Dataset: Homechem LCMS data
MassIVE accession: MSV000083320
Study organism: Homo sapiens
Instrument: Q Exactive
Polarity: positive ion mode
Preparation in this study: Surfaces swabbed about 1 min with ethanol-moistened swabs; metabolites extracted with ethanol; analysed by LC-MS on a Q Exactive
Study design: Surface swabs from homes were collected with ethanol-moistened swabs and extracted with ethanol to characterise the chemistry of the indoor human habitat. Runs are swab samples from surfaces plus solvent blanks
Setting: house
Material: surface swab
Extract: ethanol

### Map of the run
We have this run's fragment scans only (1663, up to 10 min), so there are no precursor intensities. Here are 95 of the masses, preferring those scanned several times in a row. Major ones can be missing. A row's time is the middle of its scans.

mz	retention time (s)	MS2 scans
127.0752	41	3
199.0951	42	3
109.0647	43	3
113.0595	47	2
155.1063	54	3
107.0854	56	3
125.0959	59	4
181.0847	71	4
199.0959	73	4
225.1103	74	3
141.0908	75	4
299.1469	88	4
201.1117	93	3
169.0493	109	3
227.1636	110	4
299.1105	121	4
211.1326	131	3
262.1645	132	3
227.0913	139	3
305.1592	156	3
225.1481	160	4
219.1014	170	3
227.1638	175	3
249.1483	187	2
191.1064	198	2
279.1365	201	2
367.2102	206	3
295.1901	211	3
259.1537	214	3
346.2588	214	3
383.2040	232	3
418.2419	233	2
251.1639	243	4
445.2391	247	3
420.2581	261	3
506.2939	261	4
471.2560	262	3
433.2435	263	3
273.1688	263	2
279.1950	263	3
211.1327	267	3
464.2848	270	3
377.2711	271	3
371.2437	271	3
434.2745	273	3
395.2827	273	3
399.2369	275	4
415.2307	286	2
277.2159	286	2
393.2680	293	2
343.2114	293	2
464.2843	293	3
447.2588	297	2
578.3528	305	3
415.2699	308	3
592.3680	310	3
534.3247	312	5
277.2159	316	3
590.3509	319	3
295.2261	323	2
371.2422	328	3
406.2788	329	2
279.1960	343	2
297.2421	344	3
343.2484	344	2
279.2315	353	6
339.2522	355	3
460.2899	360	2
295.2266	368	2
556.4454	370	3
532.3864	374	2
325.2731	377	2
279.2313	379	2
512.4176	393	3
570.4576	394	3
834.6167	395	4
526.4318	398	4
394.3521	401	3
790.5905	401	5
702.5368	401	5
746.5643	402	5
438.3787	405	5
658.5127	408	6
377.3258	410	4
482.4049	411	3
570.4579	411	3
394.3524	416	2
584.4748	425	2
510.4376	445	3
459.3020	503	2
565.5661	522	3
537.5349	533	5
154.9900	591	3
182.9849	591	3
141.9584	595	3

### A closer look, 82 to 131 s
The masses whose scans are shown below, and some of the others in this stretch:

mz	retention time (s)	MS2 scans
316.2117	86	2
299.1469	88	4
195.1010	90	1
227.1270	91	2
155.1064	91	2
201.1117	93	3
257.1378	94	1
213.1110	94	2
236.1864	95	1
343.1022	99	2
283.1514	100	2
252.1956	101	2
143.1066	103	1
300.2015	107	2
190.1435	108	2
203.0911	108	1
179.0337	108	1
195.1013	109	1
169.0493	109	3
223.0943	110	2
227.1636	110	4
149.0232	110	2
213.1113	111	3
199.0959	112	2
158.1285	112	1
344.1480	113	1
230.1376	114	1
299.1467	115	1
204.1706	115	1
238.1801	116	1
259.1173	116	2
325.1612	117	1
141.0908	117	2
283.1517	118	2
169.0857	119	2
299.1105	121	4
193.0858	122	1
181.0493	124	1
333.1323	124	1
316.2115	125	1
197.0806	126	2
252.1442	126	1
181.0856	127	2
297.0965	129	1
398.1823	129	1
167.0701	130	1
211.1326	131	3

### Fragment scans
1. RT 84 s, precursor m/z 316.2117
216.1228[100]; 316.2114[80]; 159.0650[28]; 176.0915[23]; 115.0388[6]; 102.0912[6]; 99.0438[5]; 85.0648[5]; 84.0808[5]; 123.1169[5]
Tentatively COC(=O)CCC(=O)OCCN1C(C)(C)CC(O)CC1(C)C (C16H29NO5, [M+H]+).
Ranked candidates for C16H29NO5 [M+H]+: COC(=O)CCC(=O)OCCN1C(C)(C)CC(O)CC1(C)C: 66% | C=C(CC(=O)OC)OOCCN1C(C)(C)CC(O)CC1(C)C: 6% | COC(=O)CCC(=O)OCCN1C(C)(C)CCC(O)C1(C)C: 3% | none of these: 25%
Fragment ions: m/z 84.0808 C5H10N+ | m/z 85.0648 C5H9O+ | m/z 99.0438 C5H7O2+ | m/z 102.0912 C5H12NO+ | m/z 115.0388 C5H7O3+ | m/z 123.1169 C9H15+ | m/z 159.0650 C7H11O4+ | m/z 176.0915 C7H14NO4+ | m/z 216.1228 C10H18NO4+ | m/z 316.2114 precursor

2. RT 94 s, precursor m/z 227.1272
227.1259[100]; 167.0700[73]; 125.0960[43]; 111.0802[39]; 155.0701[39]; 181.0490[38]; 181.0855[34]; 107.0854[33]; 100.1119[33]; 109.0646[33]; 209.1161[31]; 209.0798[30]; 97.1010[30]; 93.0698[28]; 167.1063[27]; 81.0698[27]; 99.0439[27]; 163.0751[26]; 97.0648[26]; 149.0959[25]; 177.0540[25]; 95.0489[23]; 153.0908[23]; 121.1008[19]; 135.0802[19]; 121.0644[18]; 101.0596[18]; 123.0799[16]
Mass differences fit H2O to 209.1161, C2H6O to 181.0855, C2H4O2 to 167.1063, C6H10O4 to 81.0698. Small ions: 155.0701 C8H11O3+, 107.0854 C8H11+, 101.0596 C5H9O2+, 97.1010 C7H13+, 97.0648 C6H9O+, 93.0698 C7H9+, 81.0698 C6H9+.

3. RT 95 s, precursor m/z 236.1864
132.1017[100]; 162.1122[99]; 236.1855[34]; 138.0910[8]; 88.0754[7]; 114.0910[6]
Ranked ion formulas (unconfirmed): C11H26NO4+ 0.27. Small ions: 88.0754 C4H10NO+.

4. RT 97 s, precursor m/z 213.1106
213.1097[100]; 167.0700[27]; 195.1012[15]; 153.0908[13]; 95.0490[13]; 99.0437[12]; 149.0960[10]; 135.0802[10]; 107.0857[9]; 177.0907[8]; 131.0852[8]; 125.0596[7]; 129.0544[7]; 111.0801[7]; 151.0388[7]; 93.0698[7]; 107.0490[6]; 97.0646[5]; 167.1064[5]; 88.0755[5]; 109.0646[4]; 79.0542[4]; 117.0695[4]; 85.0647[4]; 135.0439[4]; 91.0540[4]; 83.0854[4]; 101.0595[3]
Mass differences fit H2O to 195.1012, 2 H2O to 177.0907, C2H6O to 167.0700, C2H4O2 to 153.0908. Small ions: 149.0960 C10H13O+, 125.0596 C7H9O2+, 107.0857 C8H11+, 107.0490 C7H7O+, 93.0698 C7H9+, 91.0540 C7H7+, 88.0755 C4H10NO+, 85.0647 C5H9O+, 83.0854 C6H11+, 79.0542 C6H7+.

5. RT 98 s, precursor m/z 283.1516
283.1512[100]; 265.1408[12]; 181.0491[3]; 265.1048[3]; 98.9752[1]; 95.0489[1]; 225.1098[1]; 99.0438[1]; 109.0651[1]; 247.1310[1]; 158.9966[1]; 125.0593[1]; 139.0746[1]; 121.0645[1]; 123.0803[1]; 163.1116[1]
Ion formula C13H24NaO5+; adduct and structure open. This scan alone may not settle the call.
Fragment ions: m/z 95.0489 C6H7O+ | m/z 99.0438 C5H7O2+ | m/z 109.0651 C7H9O+ | m/z 121.0645 C8H9O+ | m/z 125.0593 C7H9O2+ | m/z 139.0746 C8H11O2+ | m/z 163.1116 C11H15O+ | m/z 225.1098 C10H18NaO4+ loss of C3H6O | m/z 265.1408 C13H22NaO4+ loss of H2O | m/z 283.1512 precursor

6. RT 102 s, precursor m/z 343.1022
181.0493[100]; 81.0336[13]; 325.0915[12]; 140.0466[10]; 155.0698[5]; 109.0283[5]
[M+H-H2O]+ of C15H20O10; a weak lead is COc1cc(C(=O)OCC2OC(O)C(O)C(O)C2O)cc(OC)c1O or something close to it.
Fragment ions: m/z 81.0336 C5H5O+ | m/z 109.0283 C6H5O2+ | m/z 155.0698 C8H11O3+ | m/z 181.0493 C9H9O4+ | m/z 325.0915 C15H17O8+ loss of H2O

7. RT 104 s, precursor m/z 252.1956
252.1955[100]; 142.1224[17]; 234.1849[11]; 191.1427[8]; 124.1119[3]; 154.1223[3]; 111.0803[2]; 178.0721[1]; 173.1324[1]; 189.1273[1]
Ion formula C15H26NO2+; adduct and structure open.
Fragment ions: m/z 111.0803 C7H11O+ | m/z 124.1119 C8H14N+ | m/z 142.1224 C8H16NO+ | m/z 154.1223 C9H16NO+ loss of C6H10O | m/z 173.1324 C13H17+ | m/z 189.1273 C13H17O+ | m/z 191.1427 C13H19O+ loss of C2H7NO | m/z 234.1849 C15H24NO+ loss of H2O | m/z 252.1955 precursor

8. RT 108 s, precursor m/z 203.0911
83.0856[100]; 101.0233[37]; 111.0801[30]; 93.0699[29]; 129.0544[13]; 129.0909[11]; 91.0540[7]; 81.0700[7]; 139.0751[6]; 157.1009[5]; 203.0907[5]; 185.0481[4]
Ion formula C9H15O5+; adduct and structure open.
Fragment ions: m/z 81.0700 C6H9+ | m/z 83.0856 C6H11+ | m/z 91.0540 C7H7+ | m/z 93.0699 C7H9+ | m/z 101.0233 C4H5O3+ | m/z 111.0801 C7H11O+ loss of C2H4O4 | m/z 129.0544 C6H9O3+ loss of C3H6O2 | m/z 129.0909 C7H13O2+ loss of C2H2O3 | m/z 139.0751 C8H11O2+ loss of CH2O2 + H2O | m/z 203.0907 precursor

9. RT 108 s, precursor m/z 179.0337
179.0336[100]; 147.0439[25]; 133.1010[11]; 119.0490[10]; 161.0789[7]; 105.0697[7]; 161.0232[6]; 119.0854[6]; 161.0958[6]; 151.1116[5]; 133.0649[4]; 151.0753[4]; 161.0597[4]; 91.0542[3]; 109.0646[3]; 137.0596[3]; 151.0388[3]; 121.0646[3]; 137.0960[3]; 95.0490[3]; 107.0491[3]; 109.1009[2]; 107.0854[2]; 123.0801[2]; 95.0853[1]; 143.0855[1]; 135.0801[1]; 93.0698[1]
Ion C9H7O4+, likely [M+H]+ of C9H6O4; structure open.

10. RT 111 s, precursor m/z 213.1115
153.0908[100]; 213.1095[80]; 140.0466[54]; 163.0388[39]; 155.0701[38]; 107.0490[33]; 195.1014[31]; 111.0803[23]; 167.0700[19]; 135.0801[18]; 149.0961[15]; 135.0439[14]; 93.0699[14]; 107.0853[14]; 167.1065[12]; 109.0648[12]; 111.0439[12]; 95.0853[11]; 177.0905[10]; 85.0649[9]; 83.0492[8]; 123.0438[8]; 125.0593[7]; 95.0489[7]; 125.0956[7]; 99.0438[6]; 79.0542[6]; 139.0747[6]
Mass differences fit H2O to 195.1014, C2H6O to 167.0700, C2H4O2 to 153.0908, CH2O2 + H2O to 149.0961. Small ions: 155.0701 C8H11O3+, 149.0961 C10H13O+, 109.0648 C7H9O+, 107.0853 C8H11+, 95.0853 C7H11+, 93.0699 C7H9+, 85.0649 C5H9O+, 83.0492 C5H7O+, 79.0542 C6H7+.

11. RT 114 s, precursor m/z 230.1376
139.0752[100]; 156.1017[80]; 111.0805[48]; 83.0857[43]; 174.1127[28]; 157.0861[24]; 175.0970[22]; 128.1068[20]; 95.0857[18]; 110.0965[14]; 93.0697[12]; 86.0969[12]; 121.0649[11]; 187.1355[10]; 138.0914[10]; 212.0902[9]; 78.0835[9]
Ion formula C11H20NO4+; adduct and structure open.
Fragment ions: m/z 83.0857 C6H11+ | m/z 86.0969 C5H12N+ | m/z 93.0697 C7H9+ | m/z 95.0857 C7H11+ | m/z 110.0965 C7H12N+ | m/z 111.0805 C7H11O+ | m/z 121.0649 C8H9O+ | m/z 128.1068 C7H14NO+ | m/z 138.0914 C8H12NO+ loss of C3H8O3 | m/z 139.0752 C8H11O2+ loss of C3H9NO2 | m/z 156.1017 C8H14NO2+ loss of C3H6O2 | m/z 157.0861 C8H13O3+ loss of C3H7NO | m/z 174.1127 C8H16NO3+ loss of C3H4O | m/z 175.0970 C8H15O4+ loss of C3H5N

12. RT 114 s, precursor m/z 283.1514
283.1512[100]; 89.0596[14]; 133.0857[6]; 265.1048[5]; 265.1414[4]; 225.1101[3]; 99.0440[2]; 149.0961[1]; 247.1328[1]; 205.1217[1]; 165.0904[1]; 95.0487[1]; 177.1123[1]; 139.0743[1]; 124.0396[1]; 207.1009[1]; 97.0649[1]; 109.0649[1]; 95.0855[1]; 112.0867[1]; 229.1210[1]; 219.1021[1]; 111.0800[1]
Best ion formula, uncertain: C13H24NaO5+. This scan alone may not settle the call.
Fragment ions: m/z 89.0596 C4H9O2+ | m/z 95.0487 C6H7O+ | m/z 95.0855 C7H11+ | m/z 97.0649 C6H9O+ | m/z 99.0440 C5H7O2+ | m/z 109.0649 C7H9O+ | m/z 111.0800 C7H11O+ | m/z 133.0857 C6H13O3+ | m/z 139.0743 C8H11O2+ | m/z 149.0961 C10H13O+ | m/z 165.0904 C10H13O2+ | m/z 177.1123 C8H17O4+ | m/z 205.1217 C13H17O2+ | m/z 225.1101 C10H18NaO4+ loss of C3H6O | m/z 265.1414 C13H22NaO4+ loss of H2O | m/z 283.1512 precursor

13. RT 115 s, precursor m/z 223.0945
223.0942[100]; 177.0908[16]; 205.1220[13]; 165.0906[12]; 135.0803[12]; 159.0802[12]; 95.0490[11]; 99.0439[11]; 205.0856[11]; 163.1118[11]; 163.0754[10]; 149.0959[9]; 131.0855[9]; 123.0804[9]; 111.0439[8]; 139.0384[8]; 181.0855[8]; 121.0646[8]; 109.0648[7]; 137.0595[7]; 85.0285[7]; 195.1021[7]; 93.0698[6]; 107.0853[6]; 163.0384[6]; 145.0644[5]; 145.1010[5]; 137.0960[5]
Ion C10H16NaO4+, likely [M+Na]+ of C10H16O4; structure open. This scan alone may not settle the call.
Fragment ions: m/z 85.0285 C4H5O2+ | m/z 93.0698 C7H9+ | m/z 95.0490 C6H7O+ | m/z 99.0439 C5H7O2+ | m/z 107.0853 C8H11+ | m/z 109.0648 C7H9O+ | m/z 111.0439 C6H7O2+ | m/z 121.0646 C8H9O+ | m/z 131.0855 C10H11+ | m/z 137.0595 C8H9O2+ | m/z 137.0960 C9H13O+ loss of CH3NaO3 | m/z 139.0384 C7H7O3+ | m/z 145.0644 C10H9O+ | m/z 149.0959 C10H13O+ | m/z 163.0754 C10H11O2+ | m/z 165.0906 C10H13O2+ | m/z 181.0855 C10H13O3+ | m/z 223.0942 precursor

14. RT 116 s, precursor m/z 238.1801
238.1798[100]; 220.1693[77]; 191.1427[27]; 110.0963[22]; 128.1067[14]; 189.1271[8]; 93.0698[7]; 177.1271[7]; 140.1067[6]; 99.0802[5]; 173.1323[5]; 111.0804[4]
Ion C14H24NO2+, likely [M+H]+ of C14H23NO2; structure open.
Ranked candidates for C14H23NO2 [M+H]+: NCC1(C2(O)CC3CCC2C3)CC2CCC1O2: 7% | NCC1(C(O)C2CC=CCC2)CC2CCC1O2: 6% | O=C1CCCCC12CNCC1CCCCC12O (in silico): 5% | none of these: 82%
Fragment ions: m/z 93.0698 C7H9+ | m/z 99.0802 C6H11O+ | m/z 110.0963 C7H12N+ | m/z 111.0804 C7H11O+ | m/z 128.1067 C7H14NO+ | m/z 140.1067 C8H14NO+ loss of C6H10O | m/z 173.1323 C13H17+ | m/z 177.1271 C12H17O+ loss of C2H7NO | m/z 189.1271 C13H17O+ | m/z 191.1427 C13H19O+ loss of CH5NO | m/z 220.1693 C14H22NO+ loss of H2O | m/z 238.1798 precursor

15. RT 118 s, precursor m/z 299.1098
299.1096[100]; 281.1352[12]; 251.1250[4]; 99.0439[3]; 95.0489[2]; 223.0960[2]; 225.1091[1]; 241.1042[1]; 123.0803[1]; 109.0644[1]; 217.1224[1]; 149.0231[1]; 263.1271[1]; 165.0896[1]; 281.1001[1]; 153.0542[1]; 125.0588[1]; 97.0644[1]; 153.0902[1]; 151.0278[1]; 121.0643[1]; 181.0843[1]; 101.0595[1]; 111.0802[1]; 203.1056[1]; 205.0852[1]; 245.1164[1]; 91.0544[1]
Best ion formula, uncertain: C12H20NaO7+. The call may need more than this one scan.

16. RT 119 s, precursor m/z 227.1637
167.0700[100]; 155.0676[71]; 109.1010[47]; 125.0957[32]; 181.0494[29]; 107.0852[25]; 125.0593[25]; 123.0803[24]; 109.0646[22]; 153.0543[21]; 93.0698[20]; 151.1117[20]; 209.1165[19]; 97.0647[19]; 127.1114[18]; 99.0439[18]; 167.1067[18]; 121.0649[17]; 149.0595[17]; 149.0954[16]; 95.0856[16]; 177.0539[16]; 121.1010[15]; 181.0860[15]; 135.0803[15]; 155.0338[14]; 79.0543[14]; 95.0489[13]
Ion C13H23O3+, likely [M+H]+ of C13H22O3; structure open.
Fragment ions: m/z 79.0543 C6H7+ | m/z 93.0698 C7H9+ | m/z 95.0489 C6H7O+ | m/z 95.0856 C7H11+ | m/z 97.0647 C6H9O+ | m/z 99.0439 C5H7O2+ | m/z 107.0852 C8H11+ | m/z 109.0646 C7H9O+ | m/z 109.1010 C8H13+ | m/z 121.0649 C8H9O+ | m/z 125.0593 C7H9O2+ | m/z 127.1114 C8H15O+ | m/z 149.0954 C10H13O+ | m/z 151.1117 C10H15O+ loss of C3H8O2 | m/z 167.1067 C10H15O2+ loss of C3H8O

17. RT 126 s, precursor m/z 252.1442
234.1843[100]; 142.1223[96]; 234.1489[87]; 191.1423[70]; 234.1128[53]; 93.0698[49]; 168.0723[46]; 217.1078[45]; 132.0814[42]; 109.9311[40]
Best ion formula, uncertain: C10H22NO6+. This ion alone may not settle the call.

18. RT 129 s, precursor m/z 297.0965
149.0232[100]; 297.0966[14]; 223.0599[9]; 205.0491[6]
Ion formula C14H17O7+; adduct and structure open.
Fragment ions: m/z 149.0232 C8H5O3+ | m/z 205.0491 C11H9O4+ loss of C3H8O3 | m/z 223.0599 C11H11O5+ loss of C3H6O2 | m/z 297.0966 precursor

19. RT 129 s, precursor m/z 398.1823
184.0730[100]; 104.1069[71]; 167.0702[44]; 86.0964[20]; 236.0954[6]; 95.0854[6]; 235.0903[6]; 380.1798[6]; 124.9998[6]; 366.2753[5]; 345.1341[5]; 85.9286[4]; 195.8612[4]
Small ions: 104.1069 C5H14NO+, 95.0854 C7H11+, 86.0964 C5H12N+.

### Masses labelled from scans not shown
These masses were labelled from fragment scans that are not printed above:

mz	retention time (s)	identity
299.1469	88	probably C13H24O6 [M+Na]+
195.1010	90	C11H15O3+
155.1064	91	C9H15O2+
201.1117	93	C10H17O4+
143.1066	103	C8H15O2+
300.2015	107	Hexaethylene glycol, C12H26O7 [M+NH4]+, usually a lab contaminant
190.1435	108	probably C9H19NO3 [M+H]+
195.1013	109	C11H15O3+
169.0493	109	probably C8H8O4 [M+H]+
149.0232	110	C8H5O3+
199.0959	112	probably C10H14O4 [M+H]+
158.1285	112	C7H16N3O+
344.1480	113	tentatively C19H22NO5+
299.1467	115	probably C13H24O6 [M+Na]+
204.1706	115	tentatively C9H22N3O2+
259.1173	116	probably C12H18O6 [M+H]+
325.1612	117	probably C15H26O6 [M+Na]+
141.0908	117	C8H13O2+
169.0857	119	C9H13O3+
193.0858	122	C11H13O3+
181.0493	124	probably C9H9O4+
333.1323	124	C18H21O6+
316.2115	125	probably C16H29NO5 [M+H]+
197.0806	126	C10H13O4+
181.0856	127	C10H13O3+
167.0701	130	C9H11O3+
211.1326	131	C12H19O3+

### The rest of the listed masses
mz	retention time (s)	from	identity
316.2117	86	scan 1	tentatively COC(=O)CCC(=O)OCCN1C(C)(C)CC(O)CC1(C)C, C16H29NO5 [M+H]+, usually a lab contaminant
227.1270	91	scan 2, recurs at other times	unassigned (perhaps background, or a peak's tail)
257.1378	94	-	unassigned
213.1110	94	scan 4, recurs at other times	unassigned (perhaps background, or a peak's tail)
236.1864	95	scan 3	unassigned
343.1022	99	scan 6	tentatively COc1cc(C(=O)OCC2OC(O)C(O)C(O)C2O)cc(OC)c1O or an isomer, C15H20O10 [M+H-H2O]+
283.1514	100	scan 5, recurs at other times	probably C13H24NaO5+ (perhaps background, or a peak's tail)
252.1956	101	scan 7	C15H26NO2+
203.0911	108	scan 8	C9H15O5+
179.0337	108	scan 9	probably C9H6O4 [M+H]+
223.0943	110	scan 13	probably C10H16O4 [M+Na]+
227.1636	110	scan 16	probably C13H22O3 [M+H]+
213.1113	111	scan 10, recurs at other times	unassigned (perhaps background, or a peak's tail)
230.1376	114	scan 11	C11H20NO4+
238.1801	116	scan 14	probably C14H23NO2 [M+H]+
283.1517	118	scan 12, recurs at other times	tentatively C13H24NaO5+ (perhaps background, or a peak's tail)
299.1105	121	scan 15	tentatively C12H20NaO7+
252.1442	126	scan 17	tentatively C10H22NO6+
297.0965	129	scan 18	C14H17O7+
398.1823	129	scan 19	unassigned